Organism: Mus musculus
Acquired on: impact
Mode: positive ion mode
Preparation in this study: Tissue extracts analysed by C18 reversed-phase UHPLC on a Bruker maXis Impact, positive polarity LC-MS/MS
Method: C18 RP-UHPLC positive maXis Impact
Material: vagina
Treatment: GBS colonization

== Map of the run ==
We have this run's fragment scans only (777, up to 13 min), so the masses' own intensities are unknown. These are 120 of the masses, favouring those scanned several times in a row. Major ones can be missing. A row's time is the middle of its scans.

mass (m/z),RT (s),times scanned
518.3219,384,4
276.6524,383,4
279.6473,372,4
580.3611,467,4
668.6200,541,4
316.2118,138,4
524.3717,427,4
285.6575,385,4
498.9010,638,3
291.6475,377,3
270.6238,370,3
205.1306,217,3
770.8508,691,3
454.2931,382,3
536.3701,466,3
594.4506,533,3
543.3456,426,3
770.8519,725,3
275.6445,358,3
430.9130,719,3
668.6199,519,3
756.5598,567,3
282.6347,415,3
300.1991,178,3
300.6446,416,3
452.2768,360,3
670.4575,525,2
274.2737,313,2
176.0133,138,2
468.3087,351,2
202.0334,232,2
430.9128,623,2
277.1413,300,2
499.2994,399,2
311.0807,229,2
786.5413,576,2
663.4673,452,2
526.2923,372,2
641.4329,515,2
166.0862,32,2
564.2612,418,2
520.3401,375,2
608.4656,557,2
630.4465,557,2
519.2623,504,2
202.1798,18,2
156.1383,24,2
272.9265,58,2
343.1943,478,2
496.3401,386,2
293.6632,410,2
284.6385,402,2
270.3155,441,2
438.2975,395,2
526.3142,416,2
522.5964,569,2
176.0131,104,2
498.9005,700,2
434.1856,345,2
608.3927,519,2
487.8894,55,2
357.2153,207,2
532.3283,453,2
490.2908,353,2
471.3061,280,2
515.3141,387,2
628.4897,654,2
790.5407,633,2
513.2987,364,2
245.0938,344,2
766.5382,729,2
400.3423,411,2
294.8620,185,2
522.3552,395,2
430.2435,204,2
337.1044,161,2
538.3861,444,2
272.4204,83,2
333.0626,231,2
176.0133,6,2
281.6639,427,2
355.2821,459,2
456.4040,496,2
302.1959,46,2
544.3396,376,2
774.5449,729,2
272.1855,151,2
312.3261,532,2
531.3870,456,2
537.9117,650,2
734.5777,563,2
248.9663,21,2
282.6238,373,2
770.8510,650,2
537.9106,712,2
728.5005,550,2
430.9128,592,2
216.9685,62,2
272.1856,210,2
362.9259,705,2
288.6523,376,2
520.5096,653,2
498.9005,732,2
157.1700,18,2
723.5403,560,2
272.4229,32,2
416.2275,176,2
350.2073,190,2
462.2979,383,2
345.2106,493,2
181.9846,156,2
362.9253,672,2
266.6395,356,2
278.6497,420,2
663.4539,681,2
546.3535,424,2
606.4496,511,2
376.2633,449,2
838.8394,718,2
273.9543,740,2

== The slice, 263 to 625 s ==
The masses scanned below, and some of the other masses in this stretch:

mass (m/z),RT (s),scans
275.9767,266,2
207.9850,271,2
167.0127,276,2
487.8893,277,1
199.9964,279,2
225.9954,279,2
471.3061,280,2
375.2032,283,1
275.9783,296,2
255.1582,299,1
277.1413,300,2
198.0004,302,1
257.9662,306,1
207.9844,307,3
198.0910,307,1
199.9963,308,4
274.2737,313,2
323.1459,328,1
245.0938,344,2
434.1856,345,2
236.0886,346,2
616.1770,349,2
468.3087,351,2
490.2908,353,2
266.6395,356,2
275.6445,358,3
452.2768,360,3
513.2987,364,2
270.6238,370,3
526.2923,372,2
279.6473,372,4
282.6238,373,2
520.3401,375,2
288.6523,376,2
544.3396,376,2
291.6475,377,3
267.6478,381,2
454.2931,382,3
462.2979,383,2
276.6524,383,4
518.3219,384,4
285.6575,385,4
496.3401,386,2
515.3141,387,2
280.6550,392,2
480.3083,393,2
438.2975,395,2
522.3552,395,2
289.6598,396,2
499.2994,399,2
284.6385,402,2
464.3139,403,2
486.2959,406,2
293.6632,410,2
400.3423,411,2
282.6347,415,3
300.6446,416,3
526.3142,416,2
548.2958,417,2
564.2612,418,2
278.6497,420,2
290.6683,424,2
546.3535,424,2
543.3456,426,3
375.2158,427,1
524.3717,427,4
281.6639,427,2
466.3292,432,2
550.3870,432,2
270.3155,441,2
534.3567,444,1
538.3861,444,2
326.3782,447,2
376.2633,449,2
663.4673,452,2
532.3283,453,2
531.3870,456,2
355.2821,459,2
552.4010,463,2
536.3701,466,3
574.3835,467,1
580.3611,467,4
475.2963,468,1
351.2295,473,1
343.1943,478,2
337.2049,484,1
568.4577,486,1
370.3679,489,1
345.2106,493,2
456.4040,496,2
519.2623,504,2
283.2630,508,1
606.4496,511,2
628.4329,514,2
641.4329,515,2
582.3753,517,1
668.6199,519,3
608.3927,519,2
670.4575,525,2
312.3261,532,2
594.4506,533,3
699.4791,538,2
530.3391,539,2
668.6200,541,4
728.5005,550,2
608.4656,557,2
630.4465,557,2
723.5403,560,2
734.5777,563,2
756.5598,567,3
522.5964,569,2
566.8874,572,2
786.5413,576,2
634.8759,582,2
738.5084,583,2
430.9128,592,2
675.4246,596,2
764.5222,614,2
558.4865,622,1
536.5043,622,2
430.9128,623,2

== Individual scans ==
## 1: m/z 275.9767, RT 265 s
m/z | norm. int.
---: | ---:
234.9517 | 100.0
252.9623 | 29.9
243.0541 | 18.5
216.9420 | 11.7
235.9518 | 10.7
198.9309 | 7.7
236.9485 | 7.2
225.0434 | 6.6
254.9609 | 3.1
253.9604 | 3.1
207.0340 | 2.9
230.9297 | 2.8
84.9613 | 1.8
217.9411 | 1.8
Reads as inorganic or metal-containing ion.

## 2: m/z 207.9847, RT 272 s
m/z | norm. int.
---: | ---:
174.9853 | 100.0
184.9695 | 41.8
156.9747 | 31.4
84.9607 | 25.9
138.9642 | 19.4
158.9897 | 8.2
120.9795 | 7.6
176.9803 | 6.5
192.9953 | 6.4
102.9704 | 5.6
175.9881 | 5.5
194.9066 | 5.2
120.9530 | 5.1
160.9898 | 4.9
Reads as inorganic or metal-containing ion.

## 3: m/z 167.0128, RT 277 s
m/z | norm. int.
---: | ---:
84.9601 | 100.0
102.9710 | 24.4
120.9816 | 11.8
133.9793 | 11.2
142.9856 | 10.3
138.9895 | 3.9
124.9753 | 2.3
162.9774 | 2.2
Reads as inorganic or metal-containing ion.

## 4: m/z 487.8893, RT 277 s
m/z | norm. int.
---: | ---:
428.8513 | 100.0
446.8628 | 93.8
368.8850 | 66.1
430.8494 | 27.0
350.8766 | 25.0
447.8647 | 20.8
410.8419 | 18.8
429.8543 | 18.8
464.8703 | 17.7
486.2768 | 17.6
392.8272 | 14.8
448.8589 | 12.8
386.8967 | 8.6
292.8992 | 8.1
Reads as inorganic or metal-containing ion.

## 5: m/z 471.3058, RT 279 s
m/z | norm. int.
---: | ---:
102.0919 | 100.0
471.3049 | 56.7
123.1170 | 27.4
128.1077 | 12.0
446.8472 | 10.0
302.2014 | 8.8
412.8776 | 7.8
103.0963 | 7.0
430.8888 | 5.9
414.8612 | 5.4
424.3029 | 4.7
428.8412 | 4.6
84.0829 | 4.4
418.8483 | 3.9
Tentative composition C24H43N2O7+. This scan alone may not settle the call.
Peaks:
- m/z 102.0919 C5H12NO+
- m/z 123.1170 C9H15+
- m/z 128.1077 C7H14NO+
- m/z 471.3049 precursor

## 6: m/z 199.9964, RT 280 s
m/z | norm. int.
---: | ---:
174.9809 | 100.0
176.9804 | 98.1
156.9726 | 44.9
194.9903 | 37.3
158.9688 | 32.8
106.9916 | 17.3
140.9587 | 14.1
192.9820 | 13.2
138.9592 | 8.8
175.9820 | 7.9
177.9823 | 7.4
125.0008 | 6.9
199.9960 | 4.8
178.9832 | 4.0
Reads as inorganic or metal-containing ion.

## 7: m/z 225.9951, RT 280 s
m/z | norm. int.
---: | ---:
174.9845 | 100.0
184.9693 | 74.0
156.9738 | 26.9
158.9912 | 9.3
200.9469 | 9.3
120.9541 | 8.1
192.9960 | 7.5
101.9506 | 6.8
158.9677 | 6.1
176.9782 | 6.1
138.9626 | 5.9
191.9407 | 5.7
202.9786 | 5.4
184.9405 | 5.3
Reads as inorganic or metal-containing ion.

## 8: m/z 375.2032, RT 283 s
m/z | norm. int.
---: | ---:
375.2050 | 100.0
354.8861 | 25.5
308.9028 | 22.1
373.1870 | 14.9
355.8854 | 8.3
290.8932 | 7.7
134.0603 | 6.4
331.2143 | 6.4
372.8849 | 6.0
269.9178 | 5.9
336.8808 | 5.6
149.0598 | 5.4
Tentative composition C22H28N2NaO2+. This ion alone may not settle the call.

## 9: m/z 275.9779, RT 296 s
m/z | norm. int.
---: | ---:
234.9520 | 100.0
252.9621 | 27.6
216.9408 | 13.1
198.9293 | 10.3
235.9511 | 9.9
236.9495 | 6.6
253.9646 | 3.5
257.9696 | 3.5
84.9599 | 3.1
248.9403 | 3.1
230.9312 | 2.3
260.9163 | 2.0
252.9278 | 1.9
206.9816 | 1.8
Reads as inorganic or metal-containing ion.

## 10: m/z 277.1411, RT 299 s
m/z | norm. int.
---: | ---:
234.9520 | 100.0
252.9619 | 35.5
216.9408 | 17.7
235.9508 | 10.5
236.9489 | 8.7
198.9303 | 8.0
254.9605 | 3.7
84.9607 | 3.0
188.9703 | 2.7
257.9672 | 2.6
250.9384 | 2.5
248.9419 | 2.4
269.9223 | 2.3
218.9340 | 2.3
Reads as inorganic or metal-containing ion.

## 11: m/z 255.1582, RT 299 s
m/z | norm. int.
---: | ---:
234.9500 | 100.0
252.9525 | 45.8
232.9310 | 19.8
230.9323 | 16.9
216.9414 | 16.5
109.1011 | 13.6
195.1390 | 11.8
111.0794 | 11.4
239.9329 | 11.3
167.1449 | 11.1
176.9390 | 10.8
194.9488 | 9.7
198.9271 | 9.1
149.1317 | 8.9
Tentative composition C14H23O4+. This scan alone may not settle the call. Some main peaks are unassigned, so the spectrum may be mixed.

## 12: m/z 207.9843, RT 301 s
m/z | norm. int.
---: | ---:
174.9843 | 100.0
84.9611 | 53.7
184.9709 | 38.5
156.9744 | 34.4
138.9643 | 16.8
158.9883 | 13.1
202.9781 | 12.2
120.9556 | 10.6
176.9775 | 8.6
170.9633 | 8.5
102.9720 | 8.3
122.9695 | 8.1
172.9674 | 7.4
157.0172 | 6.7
Reads as inorganic or metal-containing ion.

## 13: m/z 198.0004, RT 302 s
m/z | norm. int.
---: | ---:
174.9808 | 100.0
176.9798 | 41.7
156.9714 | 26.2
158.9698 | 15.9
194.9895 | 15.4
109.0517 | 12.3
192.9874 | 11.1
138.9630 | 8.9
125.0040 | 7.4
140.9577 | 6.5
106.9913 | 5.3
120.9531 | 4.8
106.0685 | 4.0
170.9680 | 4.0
Reads as inorganic or metal-containing ion.

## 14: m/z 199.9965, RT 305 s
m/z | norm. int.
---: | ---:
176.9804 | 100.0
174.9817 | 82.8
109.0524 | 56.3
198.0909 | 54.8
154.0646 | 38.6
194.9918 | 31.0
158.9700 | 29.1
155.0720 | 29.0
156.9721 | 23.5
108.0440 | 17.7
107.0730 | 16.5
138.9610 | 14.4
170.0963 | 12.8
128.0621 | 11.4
Reads as inorganic or metal-containing ion. This scan alone may not settle the call.

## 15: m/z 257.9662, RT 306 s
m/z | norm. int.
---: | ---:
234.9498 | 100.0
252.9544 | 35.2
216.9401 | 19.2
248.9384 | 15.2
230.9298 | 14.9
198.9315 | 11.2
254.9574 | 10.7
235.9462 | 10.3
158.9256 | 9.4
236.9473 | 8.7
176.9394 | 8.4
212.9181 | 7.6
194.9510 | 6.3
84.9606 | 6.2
Reads as inorganic or metal-containing ion.

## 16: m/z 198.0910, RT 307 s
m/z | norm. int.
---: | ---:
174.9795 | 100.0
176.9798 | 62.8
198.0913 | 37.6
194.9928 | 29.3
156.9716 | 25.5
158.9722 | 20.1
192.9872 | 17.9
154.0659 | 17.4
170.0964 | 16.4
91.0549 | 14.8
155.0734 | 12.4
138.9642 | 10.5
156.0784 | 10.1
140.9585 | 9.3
The ion is C13H12NO+. This scan alone may not settle the call. Some main peaks are unassigned, so the spectrum may be mixed.

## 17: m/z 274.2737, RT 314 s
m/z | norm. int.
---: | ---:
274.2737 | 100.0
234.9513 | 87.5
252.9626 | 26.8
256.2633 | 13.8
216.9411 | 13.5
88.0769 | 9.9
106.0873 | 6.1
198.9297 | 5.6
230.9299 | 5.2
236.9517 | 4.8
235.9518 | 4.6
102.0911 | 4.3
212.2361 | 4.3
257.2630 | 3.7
The ion is C16H36NO2+. Some main peaks are unassigned, so the spectrum may be mixed.

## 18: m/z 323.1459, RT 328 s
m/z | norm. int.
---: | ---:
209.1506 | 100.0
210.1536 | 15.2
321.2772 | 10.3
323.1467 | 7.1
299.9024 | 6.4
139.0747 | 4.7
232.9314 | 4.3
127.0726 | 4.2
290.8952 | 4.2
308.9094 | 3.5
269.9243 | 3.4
The ion is C15H24NaO6+. This scan alone may not settle the call.
Peaks:
- m/z 127.0726 C5H12NaO2+ loss of C10H12O4
- m/z 139.0747 C8H11O2+ loss of C7H13NaO4
- m/z 209.1506 C11H22NaO2+ loss of C4H2O4
- m/z 323.1467 precursor

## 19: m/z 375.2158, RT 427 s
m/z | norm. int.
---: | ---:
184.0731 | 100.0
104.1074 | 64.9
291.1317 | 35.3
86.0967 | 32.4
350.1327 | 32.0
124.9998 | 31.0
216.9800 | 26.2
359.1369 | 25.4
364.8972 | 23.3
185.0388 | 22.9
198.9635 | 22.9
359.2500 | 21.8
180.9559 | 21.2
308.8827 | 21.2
Not annotated.

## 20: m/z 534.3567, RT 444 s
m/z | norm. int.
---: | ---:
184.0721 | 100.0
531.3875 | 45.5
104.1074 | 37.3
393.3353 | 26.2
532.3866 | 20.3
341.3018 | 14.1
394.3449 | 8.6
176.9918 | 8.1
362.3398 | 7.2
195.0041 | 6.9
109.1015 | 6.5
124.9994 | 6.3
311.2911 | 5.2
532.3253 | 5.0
Tentative composition C27H53NO7P+.

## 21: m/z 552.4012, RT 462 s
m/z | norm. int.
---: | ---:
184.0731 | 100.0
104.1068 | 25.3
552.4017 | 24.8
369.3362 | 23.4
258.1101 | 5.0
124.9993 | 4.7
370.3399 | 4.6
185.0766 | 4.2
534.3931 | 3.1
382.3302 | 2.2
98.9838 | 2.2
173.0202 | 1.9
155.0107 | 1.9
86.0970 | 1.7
Lipid: LPC 20:0 (C28H58NO7P, [M+H]+).
Peaks:
- m/z 104.1068 C5H14NO+
- m/z 124.9993 C2H6O4P+
- m/z 184.0731 C5H15NO4P+
- m/z 258.1101 C8H21NO6P+
- m/z 369.3362 C23H45O3+ loss of C5H14NO4P
- m/z 552.4017 precursor

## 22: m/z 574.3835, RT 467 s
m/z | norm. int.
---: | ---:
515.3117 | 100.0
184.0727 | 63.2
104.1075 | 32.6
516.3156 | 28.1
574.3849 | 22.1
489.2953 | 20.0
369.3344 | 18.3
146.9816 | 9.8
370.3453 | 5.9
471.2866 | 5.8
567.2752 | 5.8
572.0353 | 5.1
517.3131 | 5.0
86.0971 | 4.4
Appears at about the same time as scan 21, and the two masses fit one molecule, C28H58NO7P, as [M+H]+ there and [M+Na]+ here. That would make the ion C28H58NNaO7P+.
Peaks:
- m/z 86.0971 C5H12N+
- m/z 104.1075 C5H14NO+
- m/z 146.9816 C2H5NaO4P+
- m/z 471.2866 C23H45NaO6P+ loss of C5H13NO
- m/z 489.2953 C23H47NaO7P+ loss of C5H11N
- m/z 515.3117 C25H49NaO7P+ loss of C3H9N
- m/z 574.3849 precursor

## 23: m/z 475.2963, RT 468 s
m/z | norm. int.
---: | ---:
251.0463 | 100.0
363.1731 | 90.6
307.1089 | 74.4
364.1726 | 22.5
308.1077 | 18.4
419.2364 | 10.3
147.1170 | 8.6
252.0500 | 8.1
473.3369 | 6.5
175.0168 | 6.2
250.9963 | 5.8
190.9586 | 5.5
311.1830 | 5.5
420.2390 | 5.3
C28H44O4P+; most likely C28H43O4P as [M+H]+. No structure assigned.
Peaks:
- m/z 147.1170 C11H15+
- m/z 251.0463 C12H12O4P+
- m/z 307.1089 C16H20O4P+ loss of C12H24
- m/z 363.1731 C20H28O4P+ loss of C8H16
- m/z 419.2364 C24H36O4P+ loss of C4H8

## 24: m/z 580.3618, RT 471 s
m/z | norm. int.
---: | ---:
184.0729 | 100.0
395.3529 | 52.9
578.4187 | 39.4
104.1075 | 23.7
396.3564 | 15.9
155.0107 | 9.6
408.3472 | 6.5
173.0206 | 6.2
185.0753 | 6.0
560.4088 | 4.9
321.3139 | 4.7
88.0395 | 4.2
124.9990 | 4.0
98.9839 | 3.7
Tentatively the lipid LPS 22:1 (C28H54NO9P, [M+H]+).
Peaks:
- m/z 88.0395 C3H6NO2+
- m/z 104.1075 C5H14NO+
- m/z 155.0107 C3H8O5P+
- m/z 173.0206 C3H10O6P+
- m/z 184.0729 C5H15NO4P+
- m/z 395.3529 C25H47O3+ loss of C3H8NO6P
- m/z 408.3472 C25H46NO3+ loss of C3H9O6P

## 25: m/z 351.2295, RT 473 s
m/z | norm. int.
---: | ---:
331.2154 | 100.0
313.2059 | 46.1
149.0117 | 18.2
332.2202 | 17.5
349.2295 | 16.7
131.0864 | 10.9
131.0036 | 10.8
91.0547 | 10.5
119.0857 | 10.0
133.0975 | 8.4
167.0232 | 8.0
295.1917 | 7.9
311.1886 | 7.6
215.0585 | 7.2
Unknown.

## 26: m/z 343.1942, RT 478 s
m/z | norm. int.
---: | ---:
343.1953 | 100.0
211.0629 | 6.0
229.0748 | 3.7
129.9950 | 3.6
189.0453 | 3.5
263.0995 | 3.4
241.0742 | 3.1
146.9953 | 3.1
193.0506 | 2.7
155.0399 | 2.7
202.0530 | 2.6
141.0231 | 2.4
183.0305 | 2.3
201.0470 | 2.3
Unknown.

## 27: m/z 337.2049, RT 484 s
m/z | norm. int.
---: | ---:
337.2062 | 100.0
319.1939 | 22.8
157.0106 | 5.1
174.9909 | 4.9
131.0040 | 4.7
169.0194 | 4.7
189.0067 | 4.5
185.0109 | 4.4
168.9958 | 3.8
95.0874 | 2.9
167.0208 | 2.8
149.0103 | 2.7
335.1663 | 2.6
Tentative composition C19H30ClN2O+. This scan alone may not settle the call.

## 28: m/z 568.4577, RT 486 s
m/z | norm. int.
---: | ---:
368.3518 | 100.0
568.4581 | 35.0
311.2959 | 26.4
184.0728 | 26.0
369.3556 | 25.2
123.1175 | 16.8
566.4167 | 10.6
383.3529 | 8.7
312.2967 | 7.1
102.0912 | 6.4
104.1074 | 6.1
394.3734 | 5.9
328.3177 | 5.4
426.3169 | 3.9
C33H62NO6+; most likely C33H61NO6 as [M+H]+. No structure assigned.
Peaks:
- m/z 102.0912 C5H12NO+
- m/z 104.1074 C5H14NO+
- m/z 123.1175 C9H15+
- m/z 311.2959 C20H39O2+
- m/z 368.3518 C23H46NO2+
- m/z 383.3529 C24H47O3+ loss of C9H15NO3
- m/z 568.4581 precursor
Ranked candidates for C33H61NO6 [M+H]+:
- CCCCCCCCCCCCCCCCCC(=O)OCCN1C(C)(C)CC(OC(=O)CCC(=O)O)CC1(C)C (in silico): 0.21
- other: 0.79

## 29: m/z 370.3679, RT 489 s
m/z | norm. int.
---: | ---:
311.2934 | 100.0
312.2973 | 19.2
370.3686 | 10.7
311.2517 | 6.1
The ion is C23H48NO2+.

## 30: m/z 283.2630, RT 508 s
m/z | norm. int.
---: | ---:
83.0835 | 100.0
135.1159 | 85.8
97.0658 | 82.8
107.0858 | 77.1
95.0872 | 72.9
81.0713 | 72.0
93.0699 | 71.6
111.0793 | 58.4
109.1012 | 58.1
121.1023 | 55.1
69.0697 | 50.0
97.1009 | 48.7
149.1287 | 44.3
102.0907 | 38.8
The ion is C18H35O2+. This scan alone may not settle the call.

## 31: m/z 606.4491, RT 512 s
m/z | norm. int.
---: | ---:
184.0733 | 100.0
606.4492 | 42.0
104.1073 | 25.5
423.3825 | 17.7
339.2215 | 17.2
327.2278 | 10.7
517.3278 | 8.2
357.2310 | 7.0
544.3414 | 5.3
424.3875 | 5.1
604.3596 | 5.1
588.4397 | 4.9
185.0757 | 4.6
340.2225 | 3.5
Lipid: LPC 24:1 (C32H64NO7P, [M+H]+). Double-bond position and branching are not determined.
Peaks:
- m/z 104.1073 C5H14NO+
- m/z 184.0733 C5H15NO4P+
- m/z 423.3825 C27H51O3+ loss of C5H14NO4P
- m/z 588.4397 C32H63NO6P+ loss of H2O
- m/z 606.4492 precursor

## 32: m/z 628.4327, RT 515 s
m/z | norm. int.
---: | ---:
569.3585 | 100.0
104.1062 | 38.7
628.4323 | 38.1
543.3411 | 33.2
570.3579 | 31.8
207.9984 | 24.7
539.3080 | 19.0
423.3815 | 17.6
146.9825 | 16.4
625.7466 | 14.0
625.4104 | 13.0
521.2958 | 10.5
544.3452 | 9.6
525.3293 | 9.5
Appears at about the same time as scan 31, and the two masses fit one molecule, C32H64NO7P, as [M+H]+ there and [M+Na]+ here. The ion is then C32H64NNaO7P+.
Peaks:
- m/z 104.1062 C5H14NO+
- m/z 146.9825 C2H5NaO4P+
- m/z 207.9984 C3H8NNaO6P+
- m/z 423.3815 C25H52NaO3+
- m/z 543.3411 C27H53NaO7P+ loss of C5H11N
- m/z 569.3585 C29H55NaO7P+ loss of C3H9N
- m/z 628.4323 precursor

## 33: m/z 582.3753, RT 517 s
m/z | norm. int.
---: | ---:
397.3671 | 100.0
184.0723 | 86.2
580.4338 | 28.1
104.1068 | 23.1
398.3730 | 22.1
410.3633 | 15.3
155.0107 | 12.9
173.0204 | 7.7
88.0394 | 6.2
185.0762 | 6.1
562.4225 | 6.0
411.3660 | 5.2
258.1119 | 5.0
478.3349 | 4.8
Tentatively the lipid LPS 22:0 (C28H56NO9P, [M+H]+). This scan alone may not settle the call.
Peaks:
- m/z 88.0394 C3H6NO2+
- m/z 104.1068 C5H14NO+
- m/z 155.0107 C3H8O5P+
- m/z 173.0204 C3H10O6P+
- m/z 258.1119 C15H16NO3+
- m/z 397.3671 C25H49O3+ loss of C3H8NO6P
- m/z 410.3633 C25H48NO3+ loss of C3H9O6P

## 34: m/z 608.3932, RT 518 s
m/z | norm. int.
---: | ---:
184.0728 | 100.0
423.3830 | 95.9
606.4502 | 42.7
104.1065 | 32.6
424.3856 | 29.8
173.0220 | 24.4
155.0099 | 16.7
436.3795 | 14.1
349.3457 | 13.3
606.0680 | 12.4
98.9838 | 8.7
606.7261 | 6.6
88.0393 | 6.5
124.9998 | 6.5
Tentatively the lipid LPS 24:1 (C30H58NO9P, [M+H]+).
Peaks:
- m/z 88.0393 C3H6NO2+
- m/z 98.9838 H4O4P+
- m/z 104.1065 C5H14NO+
- m/z 124.9998 C2H6O4P+
- m/z 155.0099 C3H8O5P+
- m/z 173.0220 C3H10O6P+
- m/z 184.0728 C5H15NO4P+
- m/z 349.3457 C24H45O+
- m/z 423.3830 C27H51O3+ loss of C3H8NO6P
- m/z 436.3795 C27H50NO3+ loss of C3H9O6P

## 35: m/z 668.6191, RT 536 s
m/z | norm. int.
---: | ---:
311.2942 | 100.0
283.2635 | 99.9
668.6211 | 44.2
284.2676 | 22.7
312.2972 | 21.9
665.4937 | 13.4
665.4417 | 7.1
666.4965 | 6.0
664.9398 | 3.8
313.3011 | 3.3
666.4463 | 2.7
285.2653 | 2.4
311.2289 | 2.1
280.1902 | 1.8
Tentative composition C41H82NO5+.
Peaks:
- m/z 283.2635 C18H35O2+
- m/z 311.2942 C20H39O2+
- m/z 668.6211 precursor

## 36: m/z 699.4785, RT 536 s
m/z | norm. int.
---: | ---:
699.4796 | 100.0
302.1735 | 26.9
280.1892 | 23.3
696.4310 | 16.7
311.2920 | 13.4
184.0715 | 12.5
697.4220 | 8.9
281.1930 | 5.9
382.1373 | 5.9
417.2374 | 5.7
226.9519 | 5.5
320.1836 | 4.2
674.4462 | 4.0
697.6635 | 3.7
Tentative composition C38H69NO8P+. The selected precursor is its M+1 isotope peak.

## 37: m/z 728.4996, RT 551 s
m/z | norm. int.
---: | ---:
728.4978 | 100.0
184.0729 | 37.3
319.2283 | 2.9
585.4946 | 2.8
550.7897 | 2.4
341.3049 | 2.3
Candidate ion formulas, none certain: C36H76NO9P2+ 0.18.

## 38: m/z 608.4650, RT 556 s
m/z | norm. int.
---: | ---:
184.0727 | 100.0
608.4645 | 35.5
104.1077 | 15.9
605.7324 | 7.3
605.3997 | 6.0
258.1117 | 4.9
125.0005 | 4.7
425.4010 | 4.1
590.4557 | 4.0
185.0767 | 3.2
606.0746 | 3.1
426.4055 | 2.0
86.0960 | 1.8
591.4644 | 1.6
Fragments are those of a lysophosphatidylcholine. Mass fits LPC 24:0, C32H66NO7P, as [M+H]+.
Peaks:
- m/z 104.1077 C5H14NO+
- m/z 125.0005 C2H6O4P+
- m/z 184.0727 C5H15NO4P+
- m/z 425.4010 C27H53O3+ loss of C5H14NO4P
- m/z 608.4645 precursor

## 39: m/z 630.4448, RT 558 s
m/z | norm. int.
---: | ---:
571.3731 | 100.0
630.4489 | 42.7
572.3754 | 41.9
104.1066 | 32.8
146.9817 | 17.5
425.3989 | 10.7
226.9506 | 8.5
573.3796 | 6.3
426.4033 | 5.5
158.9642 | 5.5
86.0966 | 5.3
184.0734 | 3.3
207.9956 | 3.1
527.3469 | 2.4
Appears at about the same time as scan 38, and the two masses fit one molecule, C32H66NO7P, as [M+H]+ there and [M+Na]+ here. Probably LPC 24:0, C32H66NO7P, as [M+Na]+.
Peaks:
- m/z 86.0966 C5H12N+
- m/z 104.1066 C5H14NO+
- m/z 146.9817 C2H5NaO4P+
- m/z 425.3989 C27H53O3+
- m/z 571.3731 C29H57NaO7P+ loss of C3H9N
- m/z 630.4489 precursor

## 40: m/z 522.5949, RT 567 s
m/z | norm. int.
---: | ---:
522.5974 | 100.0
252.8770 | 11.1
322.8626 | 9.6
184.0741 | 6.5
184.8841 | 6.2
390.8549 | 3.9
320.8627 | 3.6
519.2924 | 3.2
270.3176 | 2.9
Reads as inorganic or metal-containing ion.

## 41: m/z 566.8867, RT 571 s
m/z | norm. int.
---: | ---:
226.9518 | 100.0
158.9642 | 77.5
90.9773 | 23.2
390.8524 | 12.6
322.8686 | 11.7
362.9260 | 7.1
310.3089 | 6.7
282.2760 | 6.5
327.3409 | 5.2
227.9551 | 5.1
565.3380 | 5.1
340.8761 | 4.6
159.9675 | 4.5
Reads as salt cluster ion.

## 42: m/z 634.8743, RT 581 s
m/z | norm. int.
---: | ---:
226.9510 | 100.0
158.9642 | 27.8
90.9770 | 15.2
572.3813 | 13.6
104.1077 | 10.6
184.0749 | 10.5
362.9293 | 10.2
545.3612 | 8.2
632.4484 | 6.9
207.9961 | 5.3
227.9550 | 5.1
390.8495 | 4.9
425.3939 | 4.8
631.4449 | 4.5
Reads as salt cluster ion.

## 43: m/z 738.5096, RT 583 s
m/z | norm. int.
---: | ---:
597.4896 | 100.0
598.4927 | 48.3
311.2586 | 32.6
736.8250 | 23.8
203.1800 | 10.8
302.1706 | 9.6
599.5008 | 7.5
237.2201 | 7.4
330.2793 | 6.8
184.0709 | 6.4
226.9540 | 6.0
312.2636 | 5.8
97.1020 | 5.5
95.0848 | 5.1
Tentative composition C41H73NO8P+. Class: Glycerophospholipids. This scan alone may not settle the call.
Peaks:
- m/z 95.0848 C7H11+
- m/z 97.1020 C7H13+
- m/z 203.1800 C15H23+
- m/z 311.2586 C19H35O3+
- m/z 330.2793 C22H36NO+
- m/z 597.4896 C39H65O4+ loss of C2H8NO4P

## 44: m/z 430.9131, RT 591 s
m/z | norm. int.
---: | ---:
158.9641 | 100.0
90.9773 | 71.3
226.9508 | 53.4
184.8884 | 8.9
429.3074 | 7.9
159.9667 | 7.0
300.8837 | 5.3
Reads as salt cluster ion.

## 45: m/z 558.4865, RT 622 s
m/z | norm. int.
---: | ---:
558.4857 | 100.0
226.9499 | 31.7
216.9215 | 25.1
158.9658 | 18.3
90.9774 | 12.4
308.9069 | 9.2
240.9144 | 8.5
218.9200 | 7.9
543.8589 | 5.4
The ion is C34H65NNaO3+. This ion alone may not settle the call.

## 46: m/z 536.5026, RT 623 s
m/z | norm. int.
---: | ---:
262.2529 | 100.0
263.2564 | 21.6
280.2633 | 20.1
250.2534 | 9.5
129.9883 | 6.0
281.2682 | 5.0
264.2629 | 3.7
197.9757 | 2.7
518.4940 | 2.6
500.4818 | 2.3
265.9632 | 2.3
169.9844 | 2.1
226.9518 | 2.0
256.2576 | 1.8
Tentatively the lipid Cer 34:2;O2 (C34H65NO3, [M+H]+).
Peaks:
- m/z 250.2534 C17H32N+
- m/z 262.2529 C18H32N+
- m/z 280.2633 C18H34NO+

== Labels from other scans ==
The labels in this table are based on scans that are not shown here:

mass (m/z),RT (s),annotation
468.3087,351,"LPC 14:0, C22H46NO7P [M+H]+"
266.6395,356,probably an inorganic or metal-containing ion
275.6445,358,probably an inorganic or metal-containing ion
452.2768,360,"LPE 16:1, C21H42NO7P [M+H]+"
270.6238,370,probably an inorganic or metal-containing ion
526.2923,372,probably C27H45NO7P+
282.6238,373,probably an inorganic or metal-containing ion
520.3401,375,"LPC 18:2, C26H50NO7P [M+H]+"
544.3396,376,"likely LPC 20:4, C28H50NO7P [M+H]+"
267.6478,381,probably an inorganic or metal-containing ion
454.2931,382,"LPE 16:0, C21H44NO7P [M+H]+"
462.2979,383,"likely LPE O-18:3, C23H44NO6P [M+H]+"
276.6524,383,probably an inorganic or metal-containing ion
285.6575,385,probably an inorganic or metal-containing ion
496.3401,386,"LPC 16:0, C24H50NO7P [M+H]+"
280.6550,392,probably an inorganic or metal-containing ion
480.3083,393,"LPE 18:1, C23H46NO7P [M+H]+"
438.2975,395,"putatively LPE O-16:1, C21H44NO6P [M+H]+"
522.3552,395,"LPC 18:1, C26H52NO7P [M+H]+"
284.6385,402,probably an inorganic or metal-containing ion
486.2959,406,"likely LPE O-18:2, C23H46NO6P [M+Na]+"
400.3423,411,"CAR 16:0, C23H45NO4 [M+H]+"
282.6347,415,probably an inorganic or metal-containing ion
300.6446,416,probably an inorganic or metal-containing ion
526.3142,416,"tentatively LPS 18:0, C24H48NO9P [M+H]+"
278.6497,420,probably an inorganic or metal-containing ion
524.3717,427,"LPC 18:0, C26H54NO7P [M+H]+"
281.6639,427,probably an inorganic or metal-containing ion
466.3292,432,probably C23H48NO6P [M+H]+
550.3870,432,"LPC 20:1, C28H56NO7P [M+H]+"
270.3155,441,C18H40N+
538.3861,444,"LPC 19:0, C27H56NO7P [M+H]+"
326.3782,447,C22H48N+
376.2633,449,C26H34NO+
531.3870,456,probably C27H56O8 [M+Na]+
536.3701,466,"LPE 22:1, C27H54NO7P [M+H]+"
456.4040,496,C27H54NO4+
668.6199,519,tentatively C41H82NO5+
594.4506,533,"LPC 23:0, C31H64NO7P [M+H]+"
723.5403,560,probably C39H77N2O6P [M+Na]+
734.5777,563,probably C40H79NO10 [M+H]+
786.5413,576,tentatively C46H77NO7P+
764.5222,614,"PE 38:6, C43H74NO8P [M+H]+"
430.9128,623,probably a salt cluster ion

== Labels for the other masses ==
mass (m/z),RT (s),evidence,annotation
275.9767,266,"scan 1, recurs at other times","probably an inorganic or metal-containing ion (perhaps background, or a peak's tail)"
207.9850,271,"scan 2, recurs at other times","probably an inorganic or metal-containing ion (perhaps background, or a peak's tail)"
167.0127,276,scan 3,probably an inorganic or metal-containing ion
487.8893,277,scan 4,probably an inorganic or metal-containing ion
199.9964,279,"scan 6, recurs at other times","probably an inorganic or metal-containing ion (perhaps background, or a peak's tail)"
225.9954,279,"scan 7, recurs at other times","probably an inorganic or metal-containing ion (perhaps background, or a peak's tail)"
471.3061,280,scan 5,tentatively C24H43N2O7+
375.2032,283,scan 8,tentatively C22H28N2NaO2+
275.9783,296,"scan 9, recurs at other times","probably an inorganic or metal-containing ion (perhaps background, or a peak's tail)"
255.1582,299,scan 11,tentatively C14H23O4+ (the spectrum may be mixed)
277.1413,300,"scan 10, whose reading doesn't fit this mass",not assigned
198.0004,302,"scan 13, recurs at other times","probably an inorganic or metal-containing ion (perhaps background, or a peak's tail)"
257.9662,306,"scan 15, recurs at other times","probably an inorganic or metal-containing ion (perhaps background, or a peak's tail)"
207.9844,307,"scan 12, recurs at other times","probably an inorganic or metal-containing ion (perhaps background, or a peak's tail)"
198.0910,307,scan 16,probably C13H12NO+ (the spectrum may be mixed)
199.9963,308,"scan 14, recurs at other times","probably an inorganic or metal-containing ion (perhaps background, or a peak's tail)"
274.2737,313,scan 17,probably C16H36NO2+ (the spectrum may be mixed)
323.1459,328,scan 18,probably C15H24NaO6+
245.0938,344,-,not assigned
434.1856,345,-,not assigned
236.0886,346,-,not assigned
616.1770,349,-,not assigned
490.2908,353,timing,probably [M+Na]+ of the molecule that gives 468.3087 (LPC 14:0)
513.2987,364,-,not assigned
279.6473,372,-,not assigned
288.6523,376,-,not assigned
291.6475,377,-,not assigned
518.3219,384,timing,probably [M+Na]+ of the molecule that gives 496.3401 (LPC 16:0)
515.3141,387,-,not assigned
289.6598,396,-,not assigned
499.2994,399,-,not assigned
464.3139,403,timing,probably [M+H]+ of the molecule that gives 486.2959 (likely LPE O-18:2)
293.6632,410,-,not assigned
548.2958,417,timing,probably [M+Na]+ of the molecule that gives 526.3142 (tentatively LPS 18:0)
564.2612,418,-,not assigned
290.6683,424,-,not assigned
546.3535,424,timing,probably [M+Na]+ of the molecule that gives 524.3717 (LPC 18:0)
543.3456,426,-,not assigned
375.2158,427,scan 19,not assigned
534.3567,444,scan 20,tentatively C27H53NO7P+
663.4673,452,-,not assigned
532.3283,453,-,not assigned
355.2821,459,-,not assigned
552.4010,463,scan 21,"LPC 20:0, C28H58NO7P [M+H]+"
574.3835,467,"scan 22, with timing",probably [M+Na]+ of the molecule that gives 552.4010 (LPC 20:0)
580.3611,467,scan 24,"tentatively LPS 22:1, C28H54NO9P [M+H]+"
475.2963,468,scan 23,probably C28H43O4P [M+H]+
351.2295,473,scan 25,not assigned
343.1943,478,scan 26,not assigned
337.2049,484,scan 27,tentatively C19H30ClN2O+
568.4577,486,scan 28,probably C33H61NO6 [M+H]+
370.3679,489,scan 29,probably C23H48NO2+
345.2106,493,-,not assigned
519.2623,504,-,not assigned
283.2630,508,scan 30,probably C18H35O2+
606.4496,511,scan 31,"LPC 24:1, C32H64NO7P [M+H]+"
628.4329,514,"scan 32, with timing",probably [M+Na]+ of the molecule that gives 606.4496 (LPC 24:1)
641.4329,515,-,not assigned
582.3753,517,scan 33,"tentatively LPS 22:0, C28H56NO9P [M+H]+"
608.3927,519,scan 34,"tentatively LPS 24:1, C30H58NO9P [M+H]+"
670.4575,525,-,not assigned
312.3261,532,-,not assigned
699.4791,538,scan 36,perhaps an isotope peak of C38H69NO8P+
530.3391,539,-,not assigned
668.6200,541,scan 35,tentatively C41H82NO5+
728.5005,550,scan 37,not assigned
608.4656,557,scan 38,"LPC 24:0, C32H66NO7P [M+H]+"
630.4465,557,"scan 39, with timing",probably [M+Na]+ of the molecule that gives 608.4656 (LPC 24:0)
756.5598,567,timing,probably [M+Na]+ of the molecule that gives 734.5777 (C40H79NO10)
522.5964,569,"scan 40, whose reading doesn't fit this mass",not assigned
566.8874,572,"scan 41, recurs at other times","probably a salt cluster ion (perhaps background, or a peak's tail)"
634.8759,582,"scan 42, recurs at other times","probably a salt cluster ion (perhaps background, or a peak's tail)"
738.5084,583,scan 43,tentatively C41H73NO8P+
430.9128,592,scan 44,probably a salt cluster ion
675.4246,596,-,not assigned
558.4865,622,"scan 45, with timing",probably [M+Na]+ of the molecule that gives 536.5043 (tentatively Cer 34:2;O2)
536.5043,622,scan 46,"tentatively Cer 34:2;O2, C34H65NO3 [M+H]+"

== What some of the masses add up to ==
- At 351 s, 2 masses probably come from one molecule, LPC 14:0 (C22H46NO7P): 468.3087 [M+H]+ and 490.2908 [M+Na]+.
- At 386 s, 2 masses probably come from one molecule, LPC 16:0 (C24H50NO7P): 496.3401 [M+H]+ and 518.3219 [M+Na]+.
- At 406 s, 2 masses probably come from one molecule, likely LPE O-18:2 (C23H46NO6P): 486.2959 [M+Na]+ and 464.3139 [M+H]+.
- At 416 s, 2 masses probably come from one molecule, tentatively LPS 18:0 (C24H48NO9P): 526.3142 [M+H]+ and 548.2958 [M+Na]+.
- At 427 s, 2 masses probably come from one molecule, LPC 18:0 (C26H54NO7P): 524.3717 [M+H]+ and 546.3535 [M+Na]+.
- At 463 s, 2 masses probably come from one molecule, LPC 20:0 (C28H58NO7P): 552.4010 [M+H]+ and 574.3835 [M+Na]+.
- At 511 s, 2 masses probably come from one molecule, LPC 24:1 (C32H64NO7P): 606.4496 [M+H]+ and 628.4329 [M+Na]+.
- At 557 s, 2 masses probably come from one molecule, LPC 24:0 (C32H66NO7P): 608.4656 [M+H]+ and 630.4465 [M+Na]+.
- At 563 s, 2 masses probably come from one molecule, C40H79NO10: 734.5777 [M+H]+ and 756.5598 [M+Na]+.
- At 622 s, 2 masses probably come from one molecule, tentatively Cer 34:2;O2 (C34H65NO3): 536.5043 [M+H]+ and 558.4865 [M+Na]+.